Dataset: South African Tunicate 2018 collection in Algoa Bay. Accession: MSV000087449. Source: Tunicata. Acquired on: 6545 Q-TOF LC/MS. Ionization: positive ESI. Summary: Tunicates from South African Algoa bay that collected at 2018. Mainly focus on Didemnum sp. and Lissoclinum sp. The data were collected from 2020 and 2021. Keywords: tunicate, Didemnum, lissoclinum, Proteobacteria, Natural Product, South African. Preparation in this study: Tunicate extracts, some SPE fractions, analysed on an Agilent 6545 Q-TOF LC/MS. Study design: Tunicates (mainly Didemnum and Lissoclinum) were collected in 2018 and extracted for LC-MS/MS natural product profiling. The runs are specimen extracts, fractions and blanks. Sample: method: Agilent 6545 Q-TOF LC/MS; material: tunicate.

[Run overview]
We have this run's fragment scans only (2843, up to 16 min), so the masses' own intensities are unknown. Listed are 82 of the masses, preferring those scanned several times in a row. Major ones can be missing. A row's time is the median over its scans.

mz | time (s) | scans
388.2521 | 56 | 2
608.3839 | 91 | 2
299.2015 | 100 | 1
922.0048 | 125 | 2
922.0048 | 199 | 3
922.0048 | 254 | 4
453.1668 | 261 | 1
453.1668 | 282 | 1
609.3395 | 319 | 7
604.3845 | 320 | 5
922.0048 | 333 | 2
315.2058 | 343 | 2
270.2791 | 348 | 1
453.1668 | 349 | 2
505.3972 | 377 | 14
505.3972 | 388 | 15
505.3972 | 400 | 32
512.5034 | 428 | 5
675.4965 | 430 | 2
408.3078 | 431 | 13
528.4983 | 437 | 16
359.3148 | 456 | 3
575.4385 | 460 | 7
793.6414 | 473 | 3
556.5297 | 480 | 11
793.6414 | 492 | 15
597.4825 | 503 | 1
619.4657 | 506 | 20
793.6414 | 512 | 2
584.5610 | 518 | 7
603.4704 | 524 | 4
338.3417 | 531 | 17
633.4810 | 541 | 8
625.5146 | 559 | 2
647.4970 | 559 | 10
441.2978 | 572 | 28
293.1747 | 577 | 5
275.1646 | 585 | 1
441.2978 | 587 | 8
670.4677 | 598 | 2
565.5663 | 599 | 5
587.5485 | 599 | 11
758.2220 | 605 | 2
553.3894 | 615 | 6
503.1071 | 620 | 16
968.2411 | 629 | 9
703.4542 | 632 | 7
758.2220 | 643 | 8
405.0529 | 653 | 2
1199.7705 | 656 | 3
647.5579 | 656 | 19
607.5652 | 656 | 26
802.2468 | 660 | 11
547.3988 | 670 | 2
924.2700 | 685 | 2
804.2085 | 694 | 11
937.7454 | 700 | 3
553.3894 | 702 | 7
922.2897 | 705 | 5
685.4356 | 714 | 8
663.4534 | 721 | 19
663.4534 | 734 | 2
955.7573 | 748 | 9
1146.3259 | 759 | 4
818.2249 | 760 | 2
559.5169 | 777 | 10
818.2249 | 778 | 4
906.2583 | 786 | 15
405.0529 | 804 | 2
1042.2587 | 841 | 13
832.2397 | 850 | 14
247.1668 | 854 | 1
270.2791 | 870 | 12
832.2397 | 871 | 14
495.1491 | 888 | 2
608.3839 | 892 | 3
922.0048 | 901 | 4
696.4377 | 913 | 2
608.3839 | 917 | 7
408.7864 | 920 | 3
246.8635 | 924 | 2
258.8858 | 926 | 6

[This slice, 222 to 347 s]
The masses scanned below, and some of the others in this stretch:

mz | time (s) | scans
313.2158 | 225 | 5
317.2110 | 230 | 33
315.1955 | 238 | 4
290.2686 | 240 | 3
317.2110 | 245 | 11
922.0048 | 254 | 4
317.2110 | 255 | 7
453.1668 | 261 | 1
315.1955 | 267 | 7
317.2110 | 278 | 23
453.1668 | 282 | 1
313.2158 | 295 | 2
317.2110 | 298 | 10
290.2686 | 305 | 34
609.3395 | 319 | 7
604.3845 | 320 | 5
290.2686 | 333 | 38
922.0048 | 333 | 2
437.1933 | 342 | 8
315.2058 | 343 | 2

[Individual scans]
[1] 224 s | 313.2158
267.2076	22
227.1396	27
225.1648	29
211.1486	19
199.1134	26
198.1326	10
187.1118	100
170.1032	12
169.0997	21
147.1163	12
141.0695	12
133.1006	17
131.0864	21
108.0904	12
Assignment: Composition C21H29O2+; not identified further. Estimated probability 0.99.
Annotated peaks:
- 225.1648: C17H21+ (C4H8O2 lost)
- 211.1486: C16H19+ (C5H10O2 lost)
- 187.1118: C13H15O+ (C8H14O lost)
- 147.1163: C11H15+ (C10H14O2 lost)
- 141.0695: C11H9+ (C10H20O2 lost)
- 133.1006: C10H13+ (C11H16O2 lost)
- 131.0864: C10H11+ (C11H18O2 lost)

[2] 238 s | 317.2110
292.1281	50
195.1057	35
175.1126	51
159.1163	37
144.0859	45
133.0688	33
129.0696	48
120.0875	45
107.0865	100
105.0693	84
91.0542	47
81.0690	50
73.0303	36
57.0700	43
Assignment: Composition C20H29O3+; not identified further.

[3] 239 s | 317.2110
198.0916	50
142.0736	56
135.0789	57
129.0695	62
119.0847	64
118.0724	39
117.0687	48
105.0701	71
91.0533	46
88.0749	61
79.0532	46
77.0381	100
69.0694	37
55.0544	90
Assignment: Composition C20H29O3+; not identified further.

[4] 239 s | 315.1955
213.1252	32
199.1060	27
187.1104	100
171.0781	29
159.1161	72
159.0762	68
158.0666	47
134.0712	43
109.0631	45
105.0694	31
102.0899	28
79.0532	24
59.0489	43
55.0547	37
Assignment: Composition C20H27O3+; not identified further.

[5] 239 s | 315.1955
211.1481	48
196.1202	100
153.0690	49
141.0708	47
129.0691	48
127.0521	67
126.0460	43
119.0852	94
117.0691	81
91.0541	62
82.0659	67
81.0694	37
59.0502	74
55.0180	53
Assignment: Composition C20H27O3+; not identified further. Estimated probability 0.98.
Annotated peaks:
- 211.1481: C16H19+ (C4H8O3 lost)
- 153.0690: C12H9+ (C8H18O3 lost)
- 141.0708: C11H9+ (C9H18O3 lost)
- 129.0691: C10H9+ (C10H18O3 lost)
- 126.0460: C10H6+•
- 119.0852: C9H11+ (C11H16O3 lost)
- 117.0691: C9H9+ (C11H18O3 lost)
- 91.0541: C7H7+
- 81.0694: C6H9+
- 55.0180: C3H3O+

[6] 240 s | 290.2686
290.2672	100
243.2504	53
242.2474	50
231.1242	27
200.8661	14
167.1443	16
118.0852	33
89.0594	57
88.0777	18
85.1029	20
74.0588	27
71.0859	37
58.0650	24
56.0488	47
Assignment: C16H36NO3+; most likely C16H35NO3 as [M+H]+. No structure assigned. Estimated probability 0.78.
Chance of each structure:
- hydroxyhexadecanoate, CCCCCCCCCCCCCCC(O)C(=O)O as [M+NH4]+ (11%)
- CC(C)OCCOCC(O)CNCC(C(C)C)C(C)C as [M+H]+ (4%)
- not listed (85%)
Annotated peaks:
- 290.2672: C16H36NO3+ precursor
- 242.2474: C15H32NO+ (CH4O2 lost)
- 118.0852: C5H12NO2+ (C11H24O lost)
- 71.0859: C5H11+
- 58.0650: C3H8N+
- 56.0488: C3H6N+

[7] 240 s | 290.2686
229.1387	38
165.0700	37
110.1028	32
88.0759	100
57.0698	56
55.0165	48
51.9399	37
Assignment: C16H36NO3+; most likely C16H35NO3 as [M+H]+. No structure assigned.

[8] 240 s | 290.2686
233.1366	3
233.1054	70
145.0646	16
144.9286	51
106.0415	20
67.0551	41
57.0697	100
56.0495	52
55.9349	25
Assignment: Ion formula probably C16H36NO3+. Estimated probability 0.66.
Annotated peaks:
- 67.0551: C5H7+
- 57.0697: C4H9+

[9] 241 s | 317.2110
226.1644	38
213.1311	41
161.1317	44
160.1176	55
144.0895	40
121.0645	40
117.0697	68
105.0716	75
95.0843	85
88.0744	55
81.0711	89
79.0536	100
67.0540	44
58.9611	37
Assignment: Composition C20H29O3+; not identified further.

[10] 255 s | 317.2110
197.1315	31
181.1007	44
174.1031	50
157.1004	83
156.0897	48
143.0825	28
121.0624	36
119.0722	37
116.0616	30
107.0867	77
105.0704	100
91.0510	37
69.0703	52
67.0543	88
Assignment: Composition C20H29O3+; not identified further. Estimated probability 0.97.
Annotated peaks:
- 197.1315: C15H17+ (C5H12O3 lost)
- 174.1031: C12H14O+•
- 157.1004: C12H13+ (C8H16O3 lost)
- 116.0616: C9H8+•
- 105.0704: C8H9+
- 69.0703: C5H9+
- 67.0543: C5H7+

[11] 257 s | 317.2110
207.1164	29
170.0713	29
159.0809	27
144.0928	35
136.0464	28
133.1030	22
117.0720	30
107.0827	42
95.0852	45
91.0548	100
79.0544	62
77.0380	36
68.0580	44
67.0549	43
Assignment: Composition C20H29O3+; not identified further. Estimated probability 0.97.
Chance of each structure for C20H32O5 [M+H-2H2O]+:
- PGI2, CCCCCC(O)C=CC1C(O)CC2OC(=CCCCC(=O)O)CC21 (11%)
- PGD2 (LMFA03010004), CCCCCC(O)C=CC1C(=O)CC(O)C1CC=CCCCC(=O)O (4%)
- Prostaglandin H2, CCCCCC(O)C=CC1C2CC(OO2)C1CC=CCCCC(=O)O (4%)
- not listed (81%)
Annotated peaks:
- 159.0809: C11H11O+ (C9H18O2 lost)
- 144.0928: C11H12+•
- 95.0852: C7H11+
- 91.0548: C7H7+
- 79.0544: C6H7+
- 77.0380: C6H5+
- 67.0549: C5H7+

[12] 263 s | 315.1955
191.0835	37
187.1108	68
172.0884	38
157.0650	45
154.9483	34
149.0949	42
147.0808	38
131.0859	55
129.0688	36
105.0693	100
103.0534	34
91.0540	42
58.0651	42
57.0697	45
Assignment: Composition C20H27O3+; not identified further. Estimated probability 0.99.
Annotated peaks:
- 187.1108: C13H15O+ (C7H12O2 lost)
- 172.0884: C12H12O+•
- 157.0650: C11H9O+ (C9H18O2 lost)
- 147.0808: C10H11O+ (C10H16O2 lost)
- 131.0859: C10H11+ (C10H16O3 lost)
- 129.0688: C10H9+ (C10H18O3 lost)
- 105.0693: C8H9+
- 103.0534: C8H7+
- 91.0540: C7H7+
- 57.0697: C4H9+

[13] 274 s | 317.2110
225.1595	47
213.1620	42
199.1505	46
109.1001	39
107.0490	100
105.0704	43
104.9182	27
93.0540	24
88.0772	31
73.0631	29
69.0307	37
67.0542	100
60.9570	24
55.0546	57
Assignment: Composition C20H29O3+; not identified further. Estimated probability 0.99.
Annotated peaks:
- 109.1001: C8H13+
- 107.0490: C7H7O+
- 105.0704: C8H9+
- 93.0540: C3H9O3+
- 67.0542: C5H7+
- 55.0546: C4H7+

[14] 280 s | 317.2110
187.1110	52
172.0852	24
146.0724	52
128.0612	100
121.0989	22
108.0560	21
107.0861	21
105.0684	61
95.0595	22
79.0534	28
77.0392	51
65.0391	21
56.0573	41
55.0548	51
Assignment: Composition C20H29O3+; not identified further. Estimated probability 0.91.
Annotated peaks:
- 187.1110: C13H15O+ (C7H14O2 lost)
- 146.0724: C10H10O+•
- 128.0612: C10H8+•
- 108.0560: C7H8O+•
- 107.0861: C8H11+
- 79.0534: C6H7+
- 77.0392: C6H5+
- 65.0391: C5H5+
- 55.0548: C4H7+

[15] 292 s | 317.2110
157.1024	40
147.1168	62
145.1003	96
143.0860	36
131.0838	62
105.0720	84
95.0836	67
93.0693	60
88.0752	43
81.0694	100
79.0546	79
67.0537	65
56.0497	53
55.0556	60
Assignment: Composition C20H29O3+; not identified further. Estimated probability 1.00.
Annotated peaks:
- 147.1168: C11H15+ (C9H14O3 lost)
- 145.1003: C11H13+ (C9H16O3 lost)
- 143.0860: C11H11+ (C9H18O3 lost)
- 93.0693: C7H9+
- 81.0694: C6H9+
- 79.0546: C6H7+
- 67.0537: C5H7+

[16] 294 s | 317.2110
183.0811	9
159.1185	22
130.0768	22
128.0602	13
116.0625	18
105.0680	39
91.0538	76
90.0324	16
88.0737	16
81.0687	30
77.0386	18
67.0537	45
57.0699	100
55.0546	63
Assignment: Composition C20H29O3+; not identified further. Estimated probability 0.98.
Chance of each structure for C20H32O5 [M+H-2H2O]+:
- Prostaglandin H2, CCCCCC(O)C=CC1C2CC(OO2)C1CC=CCCCC(=O)O (11%)
- not listed (89%)
Annotated peaks:
- 130.0768: C10H10+•
- 116.0625: C9H8+•
- 91.0538: C7H7+
- 77.0386: C6H5+
- 67.0537: C5H7+
- 57.0699: C4H9+
- 55.0546: C4H7+

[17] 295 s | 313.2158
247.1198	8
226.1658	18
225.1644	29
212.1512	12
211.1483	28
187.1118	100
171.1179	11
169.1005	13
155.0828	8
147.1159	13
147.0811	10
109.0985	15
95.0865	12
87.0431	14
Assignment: Composition C21H29O2+; not identified further. Estimated probability 0.99.
Annotated peaks:
- 225.1644: C17H21+ (C4H8O2 lost)
- 211.1483: C16H19+ (C5H10O2 lost)
- 187.1118: C13H15O+ (C8H14O lost)
- 169.1005: C13H13+ (C8H16O2 lost)
- 147.1159: C11H15+ (C10H14O2 lost)
- 147.0811: C10H11O+ (C11H18O lost)
- 95.0865: C7H11+
- 87.0431: C4H7O2+

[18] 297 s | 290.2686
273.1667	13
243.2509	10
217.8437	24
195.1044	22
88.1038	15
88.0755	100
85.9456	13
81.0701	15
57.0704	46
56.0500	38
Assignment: Composition C16H36NO3+; not identified further. Estimated probability 0.98.
Chance of each structure for C16H32O3 [M+NH4]+:
- hydroxyhexadecanoate, CCCCCCCCCCCCCCC(O)C(=O)O (26%)
- hexadecaneperoxoic acid, CCCCCCCCCCCCCCCC(=O)OO (8%)
- Hexadecanoic acid, 8-hydroxy-, (S)-, CCCCCCCCC(O)CCCCCCC(=O)O (5%)
- not listed (61%)
Annotated peaks:
- 88.0755: C4H10NO+
- 81.0701: C6H9+
- 57.0704: C4H9+
- 56.0500: C3H6N+

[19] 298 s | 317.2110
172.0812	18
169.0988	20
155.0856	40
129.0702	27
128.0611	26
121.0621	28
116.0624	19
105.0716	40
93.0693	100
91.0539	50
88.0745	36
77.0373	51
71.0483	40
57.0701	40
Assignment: Composition C20H29O3+; not identified further. Estimated probability 0.99.
Annotated peaks:
- 155.0856: C12H11+ (C8H18O3 lost)
- 129.0702: C10H9+ (C10H20O3 lost)
- 128.0611: C10H8+•
- 116.0624: C9H8+•
- 93.0693: C7H9+
- 91.0539: C7H7+
- 71.0483: C4H7O+
- 57.0701: C4H9+

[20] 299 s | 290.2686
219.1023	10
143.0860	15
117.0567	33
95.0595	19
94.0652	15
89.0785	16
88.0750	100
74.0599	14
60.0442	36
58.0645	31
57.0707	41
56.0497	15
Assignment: Composition C16H36NO3+; not identified further. Estimated probability 0.97. Likely class: Organonitrogen compounds.
Annotated peaks:
- 94.0652: C6H8N+
- 88.0750: C4H10NO+
- 74.0599: C3H8NO+
- 60.0442: C2H6NO+
- 58.0645: C3H8N+
- 57.0707: C4H9+
- 56.0497: C3H6N+

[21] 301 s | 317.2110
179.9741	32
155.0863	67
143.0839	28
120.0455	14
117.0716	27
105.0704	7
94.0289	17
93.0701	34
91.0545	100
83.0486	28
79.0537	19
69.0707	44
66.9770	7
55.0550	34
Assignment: Composition C20H29O3+; not identified further. Estimated probability 0.99.
Chance of each structure for C20H32O5 [M+H-2H2O]+:
- PGI2, CCCCCC(O)C=CC1C(O)CC2OC(=CCCCC(=O)O)CC21 (17%)
- Prostaglandin H2, CCCCCC(O)C=CC1C2CC(OO2)C1CC=CCCCC(=O)O (7%)
- PGD2 (LMFA03010004), CCCCCC(O)C=CC1C(=O)CC(O)C1CC=CCCCC(=O)O (5%)
- not listed (71%)
Annotated peaks:
- 155.0863: C12H11+ (C8H18O3 lost)
- 105.0704: C8H9+
- 93.0701: C7H9+
- 91.0545: C7H7+
- 83.0486: C5H7O+
- 79.0537: C6H7+
- 69.0707: C5H9+
- 55.0550: C4H7+

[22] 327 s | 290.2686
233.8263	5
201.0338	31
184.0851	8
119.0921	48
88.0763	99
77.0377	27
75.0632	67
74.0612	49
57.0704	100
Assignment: C16H36NO3+; most likely C16H35NO3 as [M+H]+. No structure assigned. Estimated probability 0.95.
Chance of each structure for C16H32O3 [M+NH4]+:
- hydroxyhexadecanoate, CCCCCCCCCCCCCCC(O)C(=O)O (14%)
- not listed (86%)
Annotated peaks:
- 88.0763: C4H10NO+
- 77.0377: C6H5+
- 57.0704: C4H9+

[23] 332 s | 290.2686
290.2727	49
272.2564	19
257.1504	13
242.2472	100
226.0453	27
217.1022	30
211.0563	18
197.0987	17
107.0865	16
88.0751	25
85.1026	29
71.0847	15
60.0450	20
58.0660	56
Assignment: Composition C16H36NO3+; not identified further. Estimated probability 0.96.
Chance of each structure for C16H32O3 [M+NH4]+:
- hydroxyhexadecanoate, CCCCCCCCCCCCCCC(O)C(=O)O (9%)
- 16-hydroxypalmitic acid, O=C(O)CCCCCCCCCCCCCCCO (3%)
- not listed (88%)
Annotated peaks:
- 242.2472: C15H32NO+ (CH4O2 lost)
- 107.0865: C8H11+
- 88.0751: C4H10NO+
- 71.0847: C5H11+
- 60.0450: C2H6NO+
- 58.0660: C3H8N+

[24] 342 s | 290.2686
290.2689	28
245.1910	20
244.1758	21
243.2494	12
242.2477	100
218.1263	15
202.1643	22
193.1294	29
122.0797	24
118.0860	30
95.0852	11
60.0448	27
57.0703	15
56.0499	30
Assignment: Composition C16H36NO3+; not identified further. Estimated probability 0.93.
Annotated peaks:
- 290.2689: C16H36NO3+ precursor
- 242.2477: C15H32NO+ (CH4O2 lost)
- 118.0860: C5H12NO2+ (C11H24O lost)
- 95.0852: C7H11+
- 60.0448: C2H6NO+
- 57.0703: C4H9+
- 56.0499: C3H6N+

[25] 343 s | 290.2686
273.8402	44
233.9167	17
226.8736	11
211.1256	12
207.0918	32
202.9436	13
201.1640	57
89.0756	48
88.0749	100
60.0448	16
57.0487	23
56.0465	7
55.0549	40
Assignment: Ion formula probably C16H36NO3+. Some main peaks are unassigned, so the spectrum may be mixed.

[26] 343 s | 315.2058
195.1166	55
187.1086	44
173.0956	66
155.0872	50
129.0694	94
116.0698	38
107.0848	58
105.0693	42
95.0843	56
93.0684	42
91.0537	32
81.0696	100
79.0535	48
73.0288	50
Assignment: Candidate ion formulas, none certain: C19H27N2O2+, score 0.19. By mass alone: 129.0694 C10H9+, 116.0698 C5H10NO2+, 107.0848 C8H11+, 105.0693 C8H9+, 91.0537 C7H7+, 81.0696 C6H9+, 79.0535 C6H7+, 73.0288 C3H5O2+. Often a marker: 91.0537 (benzyl or tropylium); isomers are possible.

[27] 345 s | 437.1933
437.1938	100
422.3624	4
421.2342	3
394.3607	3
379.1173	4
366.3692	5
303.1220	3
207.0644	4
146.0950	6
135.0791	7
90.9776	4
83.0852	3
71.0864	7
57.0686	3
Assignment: Ion formula probably C24H30NaO6+. A better scan would help confirm this.

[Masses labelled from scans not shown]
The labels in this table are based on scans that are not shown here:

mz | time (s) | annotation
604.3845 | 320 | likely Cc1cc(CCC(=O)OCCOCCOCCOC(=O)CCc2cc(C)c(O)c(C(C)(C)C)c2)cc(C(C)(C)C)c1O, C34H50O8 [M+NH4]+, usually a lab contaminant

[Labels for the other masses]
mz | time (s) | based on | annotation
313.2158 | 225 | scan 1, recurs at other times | C21H29O2+ (perhaps background, or a peak's tail)
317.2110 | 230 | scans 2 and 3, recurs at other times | probably C20H29O3+ (perhaps background, or a peak's tail)
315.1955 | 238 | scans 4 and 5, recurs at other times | probably C20H27O3+ (perhaps background, or a peak's tail)
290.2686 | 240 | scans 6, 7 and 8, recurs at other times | probably C16H35NO3 [M+H]+ (perhaps background, or a peak's tail)
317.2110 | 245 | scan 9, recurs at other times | probably C20H29O3+ (perhaps background, or a peak's tail)
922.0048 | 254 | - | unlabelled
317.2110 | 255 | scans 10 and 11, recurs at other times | C20H29O3+ (perhaps background, or a peak's tail)
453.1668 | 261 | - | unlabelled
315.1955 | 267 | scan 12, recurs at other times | C20H27O3+ (perhaps background, or a peak's tail)
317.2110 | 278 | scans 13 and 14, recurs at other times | C20H29O3+ (perhaps background, or a peak's tail)
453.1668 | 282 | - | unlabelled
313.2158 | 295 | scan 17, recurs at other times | C21H29O2+ (perhaps background, or a peak's tail)
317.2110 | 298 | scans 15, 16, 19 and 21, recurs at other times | C20H29O3+ (perhaps background, or a peak's tail)
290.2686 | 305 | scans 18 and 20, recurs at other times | C16H36NO3+ (perhaps background, or a peak's tail)
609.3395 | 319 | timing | probably [M+Na]+ of the molecule that gives 604.3845 (C34H50O8), usually a lab contaminant
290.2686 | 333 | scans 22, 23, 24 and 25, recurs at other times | probably C16H35NO3 [M+H]+ (perhaps background, or a peak's tail)
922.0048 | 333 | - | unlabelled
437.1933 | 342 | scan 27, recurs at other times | tentatively C24H30NaO6+ (perhaps background, or a peak's tail)
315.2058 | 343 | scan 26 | unlabelled

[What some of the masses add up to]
- At 320 s, 2 masses probably come from one molecule, likely Cc1cc(CCC(=O)OCCOCCOCCOC(=O)CCc2cc(C)c(O)c(C(C)(C)C)c2)cc(C(C)(C)C)c1O (C34H50O8), usually a lab contaminant: 604.3845 [M+NH4]+ and 609.3395 [M+Na]+.